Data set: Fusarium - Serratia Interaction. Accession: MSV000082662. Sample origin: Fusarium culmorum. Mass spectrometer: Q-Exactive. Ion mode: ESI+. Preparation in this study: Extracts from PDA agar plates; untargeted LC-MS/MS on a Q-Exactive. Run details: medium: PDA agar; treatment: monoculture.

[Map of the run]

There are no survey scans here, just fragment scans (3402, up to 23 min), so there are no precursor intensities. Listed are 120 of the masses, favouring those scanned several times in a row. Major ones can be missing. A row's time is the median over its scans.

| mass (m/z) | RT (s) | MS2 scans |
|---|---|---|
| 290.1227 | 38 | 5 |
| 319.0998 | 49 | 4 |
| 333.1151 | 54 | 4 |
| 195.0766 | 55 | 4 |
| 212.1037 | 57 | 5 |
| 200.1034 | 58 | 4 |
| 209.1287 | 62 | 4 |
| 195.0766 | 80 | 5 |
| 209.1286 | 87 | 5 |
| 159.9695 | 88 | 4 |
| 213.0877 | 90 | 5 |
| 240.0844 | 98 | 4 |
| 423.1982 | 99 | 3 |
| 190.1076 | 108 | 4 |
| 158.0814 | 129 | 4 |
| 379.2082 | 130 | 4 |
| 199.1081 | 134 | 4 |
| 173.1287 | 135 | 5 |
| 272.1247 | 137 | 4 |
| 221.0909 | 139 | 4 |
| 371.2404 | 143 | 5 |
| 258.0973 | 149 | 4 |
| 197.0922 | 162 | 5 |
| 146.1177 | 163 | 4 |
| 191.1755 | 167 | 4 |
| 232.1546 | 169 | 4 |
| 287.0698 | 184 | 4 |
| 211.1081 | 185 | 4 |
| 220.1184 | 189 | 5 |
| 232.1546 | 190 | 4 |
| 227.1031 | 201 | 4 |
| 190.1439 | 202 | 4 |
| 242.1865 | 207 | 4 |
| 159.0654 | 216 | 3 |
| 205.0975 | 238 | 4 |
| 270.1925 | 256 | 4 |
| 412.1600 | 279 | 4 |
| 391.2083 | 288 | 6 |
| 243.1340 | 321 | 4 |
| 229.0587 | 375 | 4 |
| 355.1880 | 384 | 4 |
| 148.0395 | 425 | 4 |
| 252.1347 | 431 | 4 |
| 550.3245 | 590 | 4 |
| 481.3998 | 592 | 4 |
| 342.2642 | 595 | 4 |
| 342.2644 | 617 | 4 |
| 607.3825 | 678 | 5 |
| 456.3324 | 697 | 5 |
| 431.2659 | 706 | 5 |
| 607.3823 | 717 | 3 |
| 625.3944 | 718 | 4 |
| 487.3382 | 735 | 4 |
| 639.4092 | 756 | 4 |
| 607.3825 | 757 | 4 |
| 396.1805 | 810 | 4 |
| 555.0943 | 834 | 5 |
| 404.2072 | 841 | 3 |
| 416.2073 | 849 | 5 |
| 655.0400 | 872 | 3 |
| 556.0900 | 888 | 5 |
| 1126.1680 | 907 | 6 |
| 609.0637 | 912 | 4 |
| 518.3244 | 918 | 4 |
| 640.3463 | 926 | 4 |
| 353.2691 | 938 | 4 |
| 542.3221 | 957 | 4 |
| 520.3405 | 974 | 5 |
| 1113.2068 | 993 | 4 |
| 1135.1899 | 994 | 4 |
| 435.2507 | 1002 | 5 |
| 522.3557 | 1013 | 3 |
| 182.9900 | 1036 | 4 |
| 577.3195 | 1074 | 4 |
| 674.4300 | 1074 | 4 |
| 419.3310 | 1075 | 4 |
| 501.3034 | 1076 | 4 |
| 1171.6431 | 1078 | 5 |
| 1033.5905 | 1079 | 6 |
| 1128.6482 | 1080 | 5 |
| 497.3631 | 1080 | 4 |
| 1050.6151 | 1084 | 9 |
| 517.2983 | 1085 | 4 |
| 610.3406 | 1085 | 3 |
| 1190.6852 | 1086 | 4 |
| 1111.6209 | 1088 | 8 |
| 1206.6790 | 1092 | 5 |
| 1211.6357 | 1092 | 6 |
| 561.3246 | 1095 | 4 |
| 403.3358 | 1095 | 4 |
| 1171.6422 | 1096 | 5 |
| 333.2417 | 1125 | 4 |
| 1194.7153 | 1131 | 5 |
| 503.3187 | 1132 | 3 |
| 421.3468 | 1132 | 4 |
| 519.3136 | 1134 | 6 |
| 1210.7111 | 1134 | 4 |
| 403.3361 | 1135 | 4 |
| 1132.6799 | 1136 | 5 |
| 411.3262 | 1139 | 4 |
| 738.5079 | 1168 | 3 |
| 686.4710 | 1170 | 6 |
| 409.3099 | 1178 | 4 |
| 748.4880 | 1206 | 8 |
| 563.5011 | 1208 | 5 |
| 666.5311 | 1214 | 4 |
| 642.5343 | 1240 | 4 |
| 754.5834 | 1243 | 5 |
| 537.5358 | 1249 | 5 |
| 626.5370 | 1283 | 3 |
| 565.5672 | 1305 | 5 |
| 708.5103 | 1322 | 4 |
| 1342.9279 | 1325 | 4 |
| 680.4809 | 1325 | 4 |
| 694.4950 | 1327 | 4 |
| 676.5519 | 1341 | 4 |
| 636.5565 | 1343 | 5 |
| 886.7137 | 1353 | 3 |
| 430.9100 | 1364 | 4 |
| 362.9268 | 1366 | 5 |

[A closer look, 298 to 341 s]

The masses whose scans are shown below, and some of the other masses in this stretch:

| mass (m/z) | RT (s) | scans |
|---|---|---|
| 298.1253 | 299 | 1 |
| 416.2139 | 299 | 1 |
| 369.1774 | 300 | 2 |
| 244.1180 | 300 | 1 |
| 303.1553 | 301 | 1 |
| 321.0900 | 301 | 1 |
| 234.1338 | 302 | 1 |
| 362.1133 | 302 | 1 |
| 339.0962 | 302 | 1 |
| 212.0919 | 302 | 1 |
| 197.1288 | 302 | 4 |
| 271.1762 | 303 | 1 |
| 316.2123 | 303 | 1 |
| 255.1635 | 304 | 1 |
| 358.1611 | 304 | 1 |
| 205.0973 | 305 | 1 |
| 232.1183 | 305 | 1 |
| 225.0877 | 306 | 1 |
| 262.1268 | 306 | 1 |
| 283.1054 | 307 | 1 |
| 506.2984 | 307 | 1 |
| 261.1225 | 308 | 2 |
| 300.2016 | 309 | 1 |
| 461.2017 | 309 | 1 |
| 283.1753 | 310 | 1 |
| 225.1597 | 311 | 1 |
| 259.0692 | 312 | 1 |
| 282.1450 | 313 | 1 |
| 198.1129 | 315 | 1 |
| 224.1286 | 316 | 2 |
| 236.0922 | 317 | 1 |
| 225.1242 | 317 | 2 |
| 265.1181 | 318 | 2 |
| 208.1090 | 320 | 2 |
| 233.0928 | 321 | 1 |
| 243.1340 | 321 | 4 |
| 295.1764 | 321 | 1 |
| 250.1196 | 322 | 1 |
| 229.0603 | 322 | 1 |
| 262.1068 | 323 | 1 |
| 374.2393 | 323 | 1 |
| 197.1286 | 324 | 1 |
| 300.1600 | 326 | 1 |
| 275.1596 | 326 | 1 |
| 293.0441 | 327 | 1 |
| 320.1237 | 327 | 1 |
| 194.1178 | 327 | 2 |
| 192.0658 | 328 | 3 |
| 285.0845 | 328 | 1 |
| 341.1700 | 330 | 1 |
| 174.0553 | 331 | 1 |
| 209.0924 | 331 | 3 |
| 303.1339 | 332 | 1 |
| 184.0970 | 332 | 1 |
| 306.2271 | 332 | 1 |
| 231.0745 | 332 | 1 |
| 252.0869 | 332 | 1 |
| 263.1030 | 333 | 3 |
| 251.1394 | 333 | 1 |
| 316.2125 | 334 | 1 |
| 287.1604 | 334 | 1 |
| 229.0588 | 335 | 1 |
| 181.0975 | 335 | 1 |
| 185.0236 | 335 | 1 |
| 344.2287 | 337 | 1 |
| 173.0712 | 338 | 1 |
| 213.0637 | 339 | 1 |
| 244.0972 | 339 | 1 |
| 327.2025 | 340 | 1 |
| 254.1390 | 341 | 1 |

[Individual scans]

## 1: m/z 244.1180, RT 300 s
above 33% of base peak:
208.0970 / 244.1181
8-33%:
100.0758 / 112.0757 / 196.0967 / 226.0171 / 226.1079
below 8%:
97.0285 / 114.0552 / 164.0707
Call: Composition C11H18NO5+; not identified further.
Peak formulas, by exact mass:
244.1181 precursor
226.1079 C11H16NO4+ (H2O lost)
208.0970 C11H14NO3+ (2 H2O lost)
196.0967 C10H14NO3+ (CH4O2 lost)
164.0707 C9H10NO2+
114.0552 C5H8NO2+
112.0757 C6H10NO+
100.0758 C5H10NO+
97.0285 C5H5O2+

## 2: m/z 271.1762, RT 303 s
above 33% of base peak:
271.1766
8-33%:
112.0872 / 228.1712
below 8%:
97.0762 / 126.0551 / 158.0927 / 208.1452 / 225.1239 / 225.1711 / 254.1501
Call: Likely formula C12H22N4O3 ([M+H]+, ion C12H23N4O3+).
Peak formulas, by exact mass:
271.1766 precursor
254.1501 C12H20N3O3+ (NH3 lost)
228.1712 C11H22N3O2+ (HNCO lost)
225.1711 C11H21N4O+ (CH2O2 lost)
225.1239 C11H17N2O3+ (CH6N2 lost)
208.1452 C11H18N3O+ (CH5NO2 lost)
158.0927 C6H12N3O2+
126.0551 C6H8NO2+
112.0872 C5H10N3+
97.0762 C5H9N2+

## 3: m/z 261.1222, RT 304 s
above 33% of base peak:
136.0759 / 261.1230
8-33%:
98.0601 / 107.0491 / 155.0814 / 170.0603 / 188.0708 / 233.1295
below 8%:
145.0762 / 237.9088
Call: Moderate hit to cyclo(tyrosyl-prolyl), C1(Cc2ccc(O)cc2)N=C(O)C2CCCN2C1=O; C14H16N2O3 as [M+H]+. The formula is firmer than the structure.
Peak formulas, by exact mass:
261.1230 precursor
233.1295 C13H17N2O2+ (CO lost)
155.0814 C7H11N2O2+
136.0759 C8H10NO+
107.0491 C7H7O+
98.0601 C5H8NO+

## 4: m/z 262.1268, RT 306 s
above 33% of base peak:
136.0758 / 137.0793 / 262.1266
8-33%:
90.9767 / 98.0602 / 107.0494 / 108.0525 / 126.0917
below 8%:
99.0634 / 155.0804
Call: Composition C14H17N2O3+; not identified further. The selected precursor is its M+1 isotope peak.

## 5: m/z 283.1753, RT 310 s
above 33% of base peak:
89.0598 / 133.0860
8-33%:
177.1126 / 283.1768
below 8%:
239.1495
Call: [M+H]+ of Hexaethylene glycol (C12H26O7); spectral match. OCCOCCOCCOCCOCCOCCO.
Peak formulas, by exact mass:
283.1768 precursor
239.1495 C10H23O6+ (C2H4O lost)
177.1126 C8H17O4+ from *CCOCCOCCOCCO
133.0860 C6H13O3+ from *CCOCCOCCO
89.0598 C4H9O2+ from *CCOCCO

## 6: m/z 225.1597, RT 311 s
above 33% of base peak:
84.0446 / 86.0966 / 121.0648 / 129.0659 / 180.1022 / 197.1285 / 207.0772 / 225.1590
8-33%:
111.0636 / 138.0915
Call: Composition C12H21N2O2+; not identified further.
Peak formulas, by exact mass:
225.1590 precursor
197.1285 C10H17N2O2+ (C2H4 lost)
180.1022 C10H14NO2+ (C2H7N lost)
138.0915 C8H12NO+ (C4H9NO lost)
129.0659 C5H9N2O2+ (C7H12 lost)
121.0648 C8H9O+
86.0966 C5H12N+
84.0446 C4H6NO+

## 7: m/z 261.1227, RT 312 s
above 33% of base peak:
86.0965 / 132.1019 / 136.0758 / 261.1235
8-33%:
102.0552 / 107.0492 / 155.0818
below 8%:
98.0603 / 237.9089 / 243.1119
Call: [M+H]+ of C14H16N2O3; a weak lead is cyclo(tyrosyl-prolyl), O=C1NC(Cc2ccc(O)cc2)C(=O)N2CCCC12 or something close to it. This scan alone may not settle the call.
Peak formulas, by exact mass:
261.1235 precursor
243.1119 C14H15N2O2+ (H2O lost)
155.0818 C7H11N2O2+
136.0758 C8H10NO+
107.0492 C7H7O+
102.0552 C4H8NO2+
98.0603 C5H8NO+
86.0965 C5H12N+

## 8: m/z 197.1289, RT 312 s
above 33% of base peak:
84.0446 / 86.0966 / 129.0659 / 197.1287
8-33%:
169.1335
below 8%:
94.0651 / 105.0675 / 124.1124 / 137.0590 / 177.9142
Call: Composition C10H17N2O2+; not identified further. Class: Carboxylic acids and derivatives.
Peak formulas, by exact mass:
197.1287 precursor
169.1335 C9H17N2O+ (CO lost)
129.0659 C5H9N2O2+ (C5H8 lost)
94.0651 C6H8N+
86.0966 C5H12N+
84.0446 C4H6NO+
Chance of each structure:
N-(2-hydroxy-3-methylbutyl)-5-oxopyrrolidine-2-carboxamide, CC(C)C(O)CNC(=O)C1CCC(=O)N1 as [M+H-H2O]+: 0.06
Fasoracetam, O=C1CCC(C(=O)N2CCCCC2)N1 as [M+H]+: 0.06
N-(3-hydroxypentyl)-5-oxopyrrolidine-2-carboxamide, CCC(O)CCNC(=O)C1CCC(=O)N1 as [M+H-H2O]+: 0.03
something else: 0.85

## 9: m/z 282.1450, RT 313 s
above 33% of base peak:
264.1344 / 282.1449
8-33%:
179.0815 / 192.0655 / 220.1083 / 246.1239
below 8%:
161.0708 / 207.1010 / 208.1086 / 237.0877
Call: Composition C13H20N3O4+; not identified further.
Peak formulas, by exact mass:
282.1449 precursor
264.1344 C13H18N3O3+ (H2O lost)
246.1239 C13H16N3O2+ (2 H2O lost)
237.0877 C11H13N2O4+ (C2H7N lost)
220.1083 C11H14N3O2+ (C2H6O2 lost)
208.1086 C10H14N3O2+ (C3H6O2 lost)
207.1010 C12H15O3+ (CH5N3O lost)
192.0655 C10H10NO3+ (C3H10N2O lost)
179.0815 C9H11N2O2+
161.0708 C9H9N2O+

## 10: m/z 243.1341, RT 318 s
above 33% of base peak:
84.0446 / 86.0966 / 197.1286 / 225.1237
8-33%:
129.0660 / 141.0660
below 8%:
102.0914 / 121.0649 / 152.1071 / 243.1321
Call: Likely formula C11H18N2O4 ([M+H]+, ion C11H19N2O4+). Class: Carboxylic acids and derivatives.
Peak formulas, by exact mass:
243.1321 precursor
225.1237 C11H17N2O3+ (H2O lost)
197.1286 C10H17N2O2+ (CH2O2 lost)
141.0660 C6H9N2O2+
129.0660 C5H9N2O2+
121.0649 C8H9O+
102.0914 C5H12NO+
86.0966 C5H12N+
84.0446 C4H6NO+
Chance of each structure for C11H18N2O4 [M+H]+:
3-(5-butan-2-yl-3,6-dioxopiperazin-2-yl)propanoic acid, CCC(C)C1NC(=O)C(CCC(=O)O)NC1=O: 0.07
PyroglutamylIsoleucine, CCC(C)C(NC(=O)C1CCC(=O)N1)C(=O)O: 0.06
Pyroglutamylleucine, CC(C)CC(NC(=O)C1CCC(=O)N1)C(=O)O: 0.05
something else: 0.82

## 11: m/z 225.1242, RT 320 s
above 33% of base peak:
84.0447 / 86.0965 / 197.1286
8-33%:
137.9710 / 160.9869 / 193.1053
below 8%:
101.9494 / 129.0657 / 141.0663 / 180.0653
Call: Elutes with scan 10, and the two masses fit one molecule, C11H18N2O4, as [M+H]+ there and [M+H-H2O]+ here. That would make the ion C11H17N2O3+.
Peak formulas, by exact mass:
197.1286 C10H17N2O2+ (CO lost)
180.0653 C9H10NO3+ (C2H7N lost)
141.0663 C6H9N2O2+ (C5H8O lost)
129.0657 C5H9N2O2+ (C6H8O lost)
86.0965 C5H12N+
84.0447 C4H6NO+
Chance of each structure:
Pyroglutamylleucine, CC(C)CC(NC(=O)C1CCC(=O)N1)C(=O)O as [M+H-H2O]+: 0.14
CC(C)CC1NC(=O)C(CCC(=O)O)NC1=O as [M+H-H2O]+: 0.13
CC(C)CC1NC(=O)C2CC(=O)CN2C1=O as [M+H]+ (in silico): 0.03
something else: 0.70

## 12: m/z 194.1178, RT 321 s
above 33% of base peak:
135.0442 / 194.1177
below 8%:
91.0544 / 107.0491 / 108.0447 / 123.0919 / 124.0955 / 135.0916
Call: Composition C11H16NO2+; not identified further.
Peak formulas, by exact mass:
194.1177 precursor
135.0442 C8H7O2+ (C3H9N lost)
107.0491 C7H7O+ (C4H9NO lost)
91.0544 C7H7+

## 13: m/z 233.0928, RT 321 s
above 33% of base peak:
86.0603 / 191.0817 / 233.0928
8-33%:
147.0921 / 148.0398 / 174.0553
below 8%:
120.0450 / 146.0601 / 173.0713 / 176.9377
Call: Ion formula probably C12H13N2O3+.
Peak formulas, by exact mass:
233.0928 precursor
191.0817 C10H11N2O2+ (C2H2O lost)
174.0553 C10H8NO2+ (C2H5NO lost)
173.0713 C10H9N2O+ (C2H4O2 lost)
148.0398 C8H6NO2+ (C4H7NO lost)
147.0921 C9H11N2+ (C3H2O3 lost)
120.0450 C7H6NO+
86.0603 C4H8NO+
Chance of each structure:
2-(2-acetamidoethylcarbamoyl)benzoic acid, CC(=O)NCCNC(=O)c1ccccc1C(=O)O as [M+H-H2O]+: 0.19
CC(=O)N1CCN=C1c1ccc(C(=O)O)cc1 as [M+H]+ (in silico): 0.03
something else: 0.78

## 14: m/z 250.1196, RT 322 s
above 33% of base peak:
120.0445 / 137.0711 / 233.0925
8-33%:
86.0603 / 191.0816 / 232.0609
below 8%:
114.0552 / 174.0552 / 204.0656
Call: [M+H]+ of C12H15N3O3, probably 2-[[(2S)-2-acetamidopropanoyl]amino]benzamide, CC(=O)NC(C)C(=O)Nc1ccccc1C(N)=O.
Peak formulas, by exact mass:
233.0925 C12H13N2O3+ (NH3 lost)
204.0656 C11H10NO3+ (CH6N2 lost)
191.0816 C10H11N2O2+ from *C(C)C(=O)Nc1ccccc1C(N)=O
137.0711 C7H9N2O+ from *Nc1ccccc1C(N)=O
120.0445 C7H6NO+ from *c1ccccc1C(N)=O
114.0552 C5H8NO2+ from *C(=O)C(C)NC(C)=O
86.0603 C4H8NO+ from *C(C)NC(C)=O
Chance of each structure for C12H15N3O3 [M+H]+:
2-[[(2S)-2-acetamidopropanoyl]amino]benzamide, CC(=O)NC(C)C(=O)Nc1ccccc1C(N)=O: 0.71
something else: 0.29

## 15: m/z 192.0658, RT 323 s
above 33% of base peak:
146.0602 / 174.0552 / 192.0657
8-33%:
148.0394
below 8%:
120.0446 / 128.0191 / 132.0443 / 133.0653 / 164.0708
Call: Composition C10H10NO3+; not identified further.
Peak formulas, by exact mass:
192.0657 precursor
174.0552 C10H8NO2+ (H2O lost)
148.0394 C8H6NO2+ (C2H4O lost)
146.0602 C9H8NO+ (CH2O2 lost)
120.0446 C7H6NO+ (C3H4O2 lost)

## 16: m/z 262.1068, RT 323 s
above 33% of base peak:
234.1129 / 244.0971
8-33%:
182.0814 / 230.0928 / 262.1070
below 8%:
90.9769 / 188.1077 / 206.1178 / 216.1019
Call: Formula only (level 4): C14H15NO4, [M+H]+.
Peak formulas, by exact mass:
262.1070 precursor
244.0971 C14H14NO3+ (H2O lost)
234.1129 C13H16NO3+ (CO lost)
216.1019 C13H14NO2+ (CH2O2 lost)
206.1178 C12H16NO2+ (C2O2 lost)
188.1077 C12H14NO+ (C2H2O3 lost)
182.0814 C9H12NO3+ (C5H4O lost)

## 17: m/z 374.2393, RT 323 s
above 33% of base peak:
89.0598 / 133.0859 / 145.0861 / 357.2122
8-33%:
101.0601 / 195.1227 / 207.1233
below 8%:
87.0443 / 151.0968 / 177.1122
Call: [M+NH4]+ of C15H32O9; a weak lead is 1,3-bis[2-[2-(2-hydroxyethoxy)ethoxy]ethoxy]propan-2-ol, OCCOCCOCCOCC(O)COCCOCCOCCO or something close to it.
Peak formulas, by exact mass:
357.2122 C15H33O9+ (NH3 lost)
195.1227 C8H19O5+
177.1122 C8H17O4+
151.0968 C6H15O4+
145.0861 C7H13O3+
133.0859 C6H13O3+
101.0601 C5H9O2+
89.0598 C4H9O2+
87.0443 C4H7O2+
Chance of each structure for C15H32O9 [M+NH4]+:
1,3-bis[2-[2-(2-hydroxyethoxy)ethoxy]ethoxy]propan-2-ol, OCCOCCOCCOCC(O)COCCOCCOCCO: 0.32
OCCOCCOCC(COCCOCCO)OCCOCCO: 0.07
OCCOCCOCCOCCOCCOCCOCC(O)CO: 0.04
something else: 0.57

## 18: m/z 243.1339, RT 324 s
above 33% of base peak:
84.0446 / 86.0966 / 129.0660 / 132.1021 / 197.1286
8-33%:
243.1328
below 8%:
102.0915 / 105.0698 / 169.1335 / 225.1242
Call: Likely formula C11H18N2O4 ([M+H]+, ion C11H19N2O4+).
Peak formulas, by exact mass:
243.1328 precursor
197.1286 C10H17N2O2+ (CH2O2 lost)
169.1335 C9H17N2O+ (C2H2O3 lost)
132.1021 C6H14NO2+
129.0660 C5H9N2O2+
86.0966 C5H12N+
84.0446 C4H6NO+
Chance of each structure for C11H18N2O4 [M+H]+:
3-(5-butan-2-yl-3,6-dioxopiperazin-2-yl)propanoic acid, CCC(C)C1NC(=O)C(CCC(=O)O)NC1=O: 0.07
PyroglutamylIsoleucine, CCC(C)C(NC(=O)C1CCC(=O)N1)C(=O)O: 0.06
Pyroglutamylleucine, CC(C)CC(NC(=O)C1CCC(=O)N1)C(=O)O: 0.05
something else: 0.82

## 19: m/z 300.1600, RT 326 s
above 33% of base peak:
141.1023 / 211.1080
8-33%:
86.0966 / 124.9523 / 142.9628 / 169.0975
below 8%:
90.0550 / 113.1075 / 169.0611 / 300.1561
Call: Low-mass fragments fit 113.1075 C6H13N2+, 90.0550 C3H8NO2+, 86.0966 C5H12N+.

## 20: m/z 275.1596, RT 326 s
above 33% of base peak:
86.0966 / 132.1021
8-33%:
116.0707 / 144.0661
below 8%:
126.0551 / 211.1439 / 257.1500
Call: Likely formula C12H22N2O5 ([M+H]+, ion C12H23N2O5+).
Peak formulas, by exact mass:
257.1500 C12H21N2O4+ (H2O lost)
211.1439 C11H19N2O2+ (CH2O2 + H2O lost)
144.0661 C6H10NO3+
132.1021 C6H14NO2+
126.0551 C6H8NO2+
116.0707 C5H10NO2+
86.0966 C5H12N+

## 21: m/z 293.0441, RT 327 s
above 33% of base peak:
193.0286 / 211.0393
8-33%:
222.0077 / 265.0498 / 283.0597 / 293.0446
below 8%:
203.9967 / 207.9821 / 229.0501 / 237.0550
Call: Likely metal adduct ion.

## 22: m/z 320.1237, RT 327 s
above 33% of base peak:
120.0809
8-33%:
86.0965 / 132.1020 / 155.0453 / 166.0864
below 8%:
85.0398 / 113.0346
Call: Candidate ion formulas, none certain: C15H18N3O5+, score 0.72. The first would be C15H17N3O5 as [M+H]+. Assuming C15H18N3O5+: peaks explained: 166.0864 C9H12NO2+, 155.0453 C6H7N2O3+, 120.0809 C8H10N+, 113.0346 C4H5N2O2+, 86.0965 C5H12N+, 85.0398 C3H5N2O+.

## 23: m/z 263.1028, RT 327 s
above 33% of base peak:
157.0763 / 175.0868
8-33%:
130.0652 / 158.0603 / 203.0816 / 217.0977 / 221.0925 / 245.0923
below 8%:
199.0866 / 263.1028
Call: Likely formula C13H14N2O4 ([M+H]+, ion C13H15N2O4+).
Peak formulas, by exact mass:
263.1028 precursor
245.0923 C13H13N2O3+ (H2O lost)
221.0925 C11H13N2O3+ (C2H2O lost)
217.0977 C12H13N2O2+ (CH2O2 lost)
203.0816 C11H11N2O2+ (C2H4O2 lost)
175.0868 C10H11N2O+ (C3H4O3 lost)
158.0603 C10H8NO+
157.0763 C10H9N2+
130.0652 C9H8N+
Chance of each structure for C13H14N2O4 [M+H]+:
CC(=O)N1C(C(=O)O)CC2(O)c3ccccc3NC12: 0.40
2-acetamido-3-(2-oxo-1,3-dihydroindol-3-yl)propanoic acid, CC(=O)NC(CC1C(=O)Nc2ccccc21)C(=O)O: 0.16
something else: 0.44

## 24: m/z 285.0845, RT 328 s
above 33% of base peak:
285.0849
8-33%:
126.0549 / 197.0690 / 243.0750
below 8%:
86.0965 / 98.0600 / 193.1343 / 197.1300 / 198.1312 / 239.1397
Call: Likely formula C13H14N2O4 ([M+Na]+, ion C13H14N2NaO4+).
Peak formulas, by exact mass:
285.0849 precursor
243.0750 C11H12N2NaO3+ (C2H2O lost)
197.0690 C10H10N2NaO+ (C3H4O3 lost)
126.0549 C6H8NO2+
98.0600 C5H8NO+
Chance of each structure for C13H14N2O4 [M+Na]+:
2-acetamido-3-(5-hydroxy-1H-indol-3-yl)propanoic acid, CC(=O)NC(Cc1c[nH]c2ccc(O)cc12)C(=O)O: 0.14
CC(=O)NC(Cc1c[nH]c2cc(O)ccc12)C(=O)O: 0.05
something else: 0.81

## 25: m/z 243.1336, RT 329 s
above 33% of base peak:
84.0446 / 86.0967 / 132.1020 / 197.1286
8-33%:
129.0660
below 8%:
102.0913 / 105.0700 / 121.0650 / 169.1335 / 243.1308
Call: Likely formula C11H18N2O4 ([M+H]+, ion C11H19N2O4+). Class: Carboxylic acids and derivatives.
Peak formulas, by exact mass:
197.1286 C10H17N2O2+ (CH2O2 lost)
169.1335 C9H17N2O+ (C2H2O3 lost)
132.1020 C6H14NO2+
129.0660 C5H9N2O2+
121.0650 C8H9O+
105.0700 C8H9+
102.0913 C5H12NO+
86.0967 C5H12N+
84.0446 C4H6NO+
Chance of each structure for C11H18N2O4 [M+H]+:
3-(5-butan-2-yl-3,6-dioxopiperazin-2-yl)propanoic acid, CCC(C)C1NC(=O)C(CCC(=O)O)NC1=O: 0.07
PyroglutamylIsoleucine, CCC(C)C(NC(=O)C1CCC(=O)N1)C(=O)O: 0.06
Pyroglutamylleucine, CC(C)CC(NC(=O)C1CCC(=O)N1)C(=O)O: 0.05
something else: 0.82

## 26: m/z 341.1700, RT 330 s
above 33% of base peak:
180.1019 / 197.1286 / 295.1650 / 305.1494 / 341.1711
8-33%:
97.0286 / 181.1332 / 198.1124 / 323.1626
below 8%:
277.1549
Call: Composition C16H25N2O6+; not identified further.
Peak formulas, by exact mass:
341.1711 precursor
305.1494 C16H21N2O4+ (2 H2O lost)
295.1650 C15H23N2O4+ (CH2O2 lost)
277.1549 C15H21N2O3+ (CH2O2 + H2O lost)
198.1124 C10H16NO3+
197.1286 C10H17N2O2+
181.1332 C10H17N2O+
180.1019 C10H14NO2+
97.0286 C5H5O2+
Chance of each structure for C16H24N2O6 [M+H]+:
Miridesap, O=C(O)C1CCCN1C(=O)CCCCC(=O)N1CCCC1C(=O)O: 0.19
something else: 0.81

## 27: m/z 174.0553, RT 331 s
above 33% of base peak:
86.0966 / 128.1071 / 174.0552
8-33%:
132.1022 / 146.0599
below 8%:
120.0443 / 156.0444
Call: Composition C10H8NO2+; not identified further. This scan alone may not settle the call. Some main peaks are unassigned, so the spectrum may be mixed.

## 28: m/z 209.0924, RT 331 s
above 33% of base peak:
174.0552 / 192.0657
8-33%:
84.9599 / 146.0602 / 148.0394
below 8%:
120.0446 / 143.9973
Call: Composition C10H13N2O3+; not identified further.
Peak formulas, by exact mass:
192.0657 C10H10NO3+ (NH3 lost)
174.0552 C10H8NO2+ (H2O + NH3 lost)
148.0394 C8H6NO2+ (C2H7NO lost)
146.0602 C9H8NO+ (CH5NO2 lost)

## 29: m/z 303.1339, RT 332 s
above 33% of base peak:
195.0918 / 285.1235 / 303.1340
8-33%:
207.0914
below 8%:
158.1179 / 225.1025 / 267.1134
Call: [M+H]+ of C16H18N2O4; best candidate, uncertain: Aspergillspin B, OCC(O)C(O)CC(O)c1nccc2c1[nH]c1ccccc12.
Peak formulas, by exact mass:
303.1340 precursor
285.1235 C16H17N2O3+ (H2O lost)
267.1134 C16H15N2O2+ (2 H2O lost)
207.0914 C14H11N2+
195.0918 C13H11N2+
Chance of each structure for C16H18N2O4 [M+H]+:
Aspergillspin B, OCC(O)C(O)CC(O)c1nccc2c1[nH]c1ccccc12: 0.54
something else: 0.46

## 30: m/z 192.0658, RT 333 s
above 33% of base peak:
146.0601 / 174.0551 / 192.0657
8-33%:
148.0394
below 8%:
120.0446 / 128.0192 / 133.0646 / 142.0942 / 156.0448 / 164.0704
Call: Composition C10H10NO3+; not identified further.
Peak formulas, by exact mass:
192.0657 precursor
174.0551 C10H8NO2+ (H2O lost)
148.0394 C8H6NO2+ (C2H4O lost)
146.0601 C9H8NO+ (CH2O2 lost)

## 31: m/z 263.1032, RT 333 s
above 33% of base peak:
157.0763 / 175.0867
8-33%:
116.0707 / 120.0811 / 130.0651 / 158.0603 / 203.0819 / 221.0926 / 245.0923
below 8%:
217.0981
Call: Likely formula C13H14N2O4 ([M+H]+, ion C13H15N2O4+).
Peak formulas, by exact mass:
245.0923 C13H13N2O3+ (H2O lost)
221.0926 C11H13N2O3+ (C2H2O lost)
217.0981 C12H13N2O2+ (CH2O2 lost)
203.0819 C11H11N2O2+ (C2H4O2 lost)
175.0867 C10H11N2O+ (C3H4O3 lost)
158.0603 C10H8NO+
157.0763 C10H9N2+
130.0651 C9H8N+
120.0811 C8H10N+
116.0707 C5H10NO2+
Chance of each structure for C13H14N2O4 [M+H]+:
CC(=O)N1C(C(=O)O)CC2(O)c3ccccc3NC12: 0.40
2-acetamido-3-(2-oxo-1,3-dihydroindol-3-yl)propanoic acid, CC(=O)NC(CC1C(=O)Nc2ccccc21)C(=O)O: 0.16
something else: 0.44

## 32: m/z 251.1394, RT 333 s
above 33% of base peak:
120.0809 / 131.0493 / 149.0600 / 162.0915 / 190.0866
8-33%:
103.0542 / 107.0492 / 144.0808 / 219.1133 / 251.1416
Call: Ion formula probably C13H19N2O3+.
Peak formulas, by exact mass:
251.1416 precursor
219.1133 C12H15N2O2+ (CH4O lost)
190.0866 C11H12NO2+ (C2H7NO lost)
162.0915 C10H12NO+ (C3H7NO2 lost)
149.0600 C9H9O2+
144.0808 C10H10N+
131.0493 C9H7O+
120.0809 C8H10N+
107.0492 C7H7O+
103.0542 C8H7+

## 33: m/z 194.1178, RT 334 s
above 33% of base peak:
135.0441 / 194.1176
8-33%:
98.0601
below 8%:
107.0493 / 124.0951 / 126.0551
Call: Composition C11H16NO2+; not identified further.
Peak formulas, by exact mass:
194.1176 precursor
135.0441 C8H7O2+ (C3H9N lost)
126.0551 C6H8NO2+ (C5H8 lost)
107.0493 C7H7O+ (C4H9NO lost)
98.0601 C5H8NO+ (C6H8O lost)

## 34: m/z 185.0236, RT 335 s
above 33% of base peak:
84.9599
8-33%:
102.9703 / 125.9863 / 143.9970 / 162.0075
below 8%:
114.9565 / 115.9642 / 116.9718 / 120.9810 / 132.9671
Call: Reads as calcium adduct ion (CaC5H9N2O3+).

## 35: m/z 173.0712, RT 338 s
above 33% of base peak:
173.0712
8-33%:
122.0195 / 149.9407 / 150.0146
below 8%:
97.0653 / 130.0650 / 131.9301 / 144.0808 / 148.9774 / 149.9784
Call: Losses from the precursor: HNCO to 130.0650. Low-mass fragments fit 130.0650 C9H8N+. Possible markers: 130.0650 (indole methylene).

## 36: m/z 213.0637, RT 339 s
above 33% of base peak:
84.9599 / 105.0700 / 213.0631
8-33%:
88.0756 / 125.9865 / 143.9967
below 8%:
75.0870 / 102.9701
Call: Low-mass fragments fit 105.0700 C8H9+, 88.0756 C4H10NO+.

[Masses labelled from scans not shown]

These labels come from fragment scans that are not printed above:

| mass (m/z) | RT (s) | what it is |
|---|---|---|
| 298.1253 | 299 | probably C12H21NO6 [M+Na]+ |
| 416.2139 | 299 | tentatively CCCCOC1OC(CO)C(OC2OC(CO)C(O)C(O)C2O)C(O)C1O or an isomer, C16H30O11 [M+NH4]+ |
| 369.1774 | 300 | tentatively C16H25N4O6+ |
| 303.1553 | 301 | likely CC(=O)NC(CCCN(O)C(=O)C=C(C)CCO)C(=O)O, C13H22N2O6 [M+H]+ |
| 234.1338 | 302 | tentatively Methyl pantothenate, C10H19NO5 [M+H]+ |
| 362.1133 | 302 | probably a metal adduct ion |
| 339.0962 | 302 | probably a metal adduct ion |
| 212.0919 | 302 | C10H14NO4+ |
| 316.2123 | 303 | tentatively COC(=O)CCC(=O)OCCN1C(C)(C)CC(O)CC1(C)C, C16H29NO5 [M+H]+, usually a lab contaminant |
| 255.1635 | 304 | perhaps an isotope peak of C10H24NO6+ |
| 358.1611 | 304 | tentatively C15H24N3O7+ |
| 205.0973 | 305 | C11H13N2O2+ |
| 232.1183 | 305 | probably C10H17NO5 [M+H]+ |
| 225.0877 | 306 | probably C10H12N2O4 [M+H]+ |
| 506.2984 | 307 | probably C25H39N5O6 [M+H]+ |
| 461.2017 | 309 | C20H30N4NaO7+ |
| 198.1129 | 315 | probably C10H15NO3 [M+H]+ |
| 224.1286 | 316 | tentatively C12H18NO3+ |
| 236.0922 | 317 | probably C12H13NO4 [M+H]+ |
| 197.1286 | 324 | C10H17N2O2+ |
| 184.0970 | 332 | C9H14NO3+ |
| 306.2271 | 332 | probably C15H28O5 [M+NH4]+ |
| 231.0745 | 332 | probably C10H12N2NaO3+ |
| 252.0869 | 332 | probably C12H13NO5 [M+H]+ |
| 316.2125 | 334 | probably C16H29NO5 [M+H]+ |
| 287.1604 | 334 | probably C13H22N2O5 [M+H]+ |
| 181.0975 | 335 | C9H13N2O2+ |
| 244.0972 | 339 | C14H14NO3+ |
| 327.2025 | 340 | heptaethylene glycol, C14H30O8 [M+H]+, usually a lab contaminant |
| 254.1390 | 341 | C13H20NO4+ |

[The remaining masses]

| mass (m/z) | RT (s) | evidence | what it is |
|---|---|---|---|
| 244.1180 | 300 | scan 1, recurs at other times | C11H18NO5+ (perhaps background, or a peak's tail) |
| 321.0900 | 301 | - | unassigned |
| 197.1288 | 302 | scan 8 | C10H17N2O2+ |
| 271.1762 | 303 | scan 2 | probably C12H22N4O3 [M+H]+ |
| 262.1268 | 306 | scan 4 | perhaps an isotope peak of C14H17N2O3+ |
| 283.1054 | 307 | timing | probably [M+Na]+ of the molecule that gives 261.1225 (tentatively cyclo(tyrosyl-prolyl) or an isomer) |
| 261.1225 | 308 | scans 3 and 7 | tentatively cyclo(tyrosyl-prolyl) or an isomer, C14H16N2O3 [M+H]+ |
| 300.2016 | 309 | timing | probably [M+NH4]+ of the molecule that gives 283.1753 (putatively Hexaethylene glycol), usually a lab contaminant |
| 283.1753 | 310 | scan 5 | putatively Hexaethylene glycol, C12H26O7 [M+H]+, usually a lab contaminant |
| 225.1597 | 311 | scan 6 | C12H21N2O2+ |
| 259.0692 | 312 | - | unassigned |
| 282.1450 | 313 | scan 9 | C13H20N3O4+ |
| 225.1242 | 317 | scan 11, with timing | probably [M+H-H2O]+ of the molecule that gives 243.1340 (C11H18N2O4) |
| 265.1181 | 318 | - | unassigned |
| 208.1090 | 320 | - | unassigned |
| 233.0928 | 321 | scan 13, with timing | probably [M+H-NH3]+ of the molecule that gives 250.1196 (C12H15N3O3) |
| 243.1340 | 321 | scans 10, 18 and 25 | probably C11H18N2O4 [M+H]+ |
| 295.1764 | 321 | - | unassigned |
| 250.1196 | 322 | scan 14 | likely 2-[[(2S)-2-acetamidopropanoyl]amino]benzamide, C12H15N3O3 [M+H]+ |
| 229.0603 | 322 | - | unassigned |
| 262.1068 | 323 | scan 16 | probably C14H15NO4 [M+H]+ |
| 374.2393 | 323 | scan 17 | tentatively 1,3-bis[2-[2-(2-hydroxyethoxy)ethoxy]ethoxy]propan-2-ol or an isomer, C15H32O9 [M+NH4]+, usually a lab contaminant |
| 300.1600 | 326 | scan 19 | unassigned |
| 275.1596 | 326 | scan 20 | probably C12H22N2O5 [M+H]+ |
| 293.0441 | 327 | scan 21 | probably a metal adduct ion |
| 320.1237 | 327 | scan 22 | unassigned |
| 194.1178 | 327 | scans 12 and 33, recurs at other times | C11H16NO2+ (perhaps background, or a peak's tail) |
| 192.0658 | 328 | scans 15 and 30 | C10H10NO3+ |
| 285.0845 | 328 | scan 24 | probably C13H14N2O4 [M+Na]+ |
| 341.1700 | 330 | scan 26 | C16H25N2O6+ |
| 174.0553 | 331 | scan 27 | probably C10H8NO2+ (the spectrum may be mixed) |
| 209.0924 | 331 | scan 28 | C10H13N2O3+ |
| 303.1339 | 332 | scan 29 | tentatively Aspergillspin B, C16H18N2O4 [M+H]+ |
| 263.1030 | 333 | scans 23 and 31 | probably C13H14N2O4 [M+H]+ |
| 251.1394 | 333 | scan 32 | tentatively C13H19N2O3+ |
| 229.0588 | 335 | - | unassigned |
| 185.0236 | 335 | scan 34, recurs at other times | probably a calcium adduct ion (perhaps background, or a peak's tail) |
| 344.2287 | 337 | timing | probably [M+NH4]+ of the molecule that gives 327.2025 (heptaethylene glycol), usually a lab contaminant |
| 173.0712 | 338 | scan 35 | unassigned |
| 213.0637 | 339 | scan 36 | unassigned |

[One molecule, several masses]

- At 308 s, 2 masses probably come from one molecule, tentatively cyclo(tyrosyl-prolyl) or an isomer (C14H16N2O3): 261.1225 [M+H]+ and 283.1054 [M+Na]+.
- At 310 s, 2 masses probably come from one molecule, putatively Hexaethylene glycol (C12H26O7), usually a lab contaminant: 283.1753 [M+H]+ and 300.2016 [M+NH4]+.
- At 321 s, 2 masses probably come from one molecule, C11H18N2O4: 243.1340 [M+H]+ and 225.1242 [M+H-H2O]+.
- At 322 s, 2 masses probably come from one molecule, likely 2-[[(2S)-2-acetamidopropanoyl]amino]benzamide (C12H15N3O3): 250.1196 [M+H]+ and 233.0928 [M+H-NH3]+.
- At 340 s, 2 masses probably come from one molecule, heptaethylene glycol (C14H30O8), usually a lab contaminant: 327.2025 [M+H]+ and 344.2287 [M+NH4]+.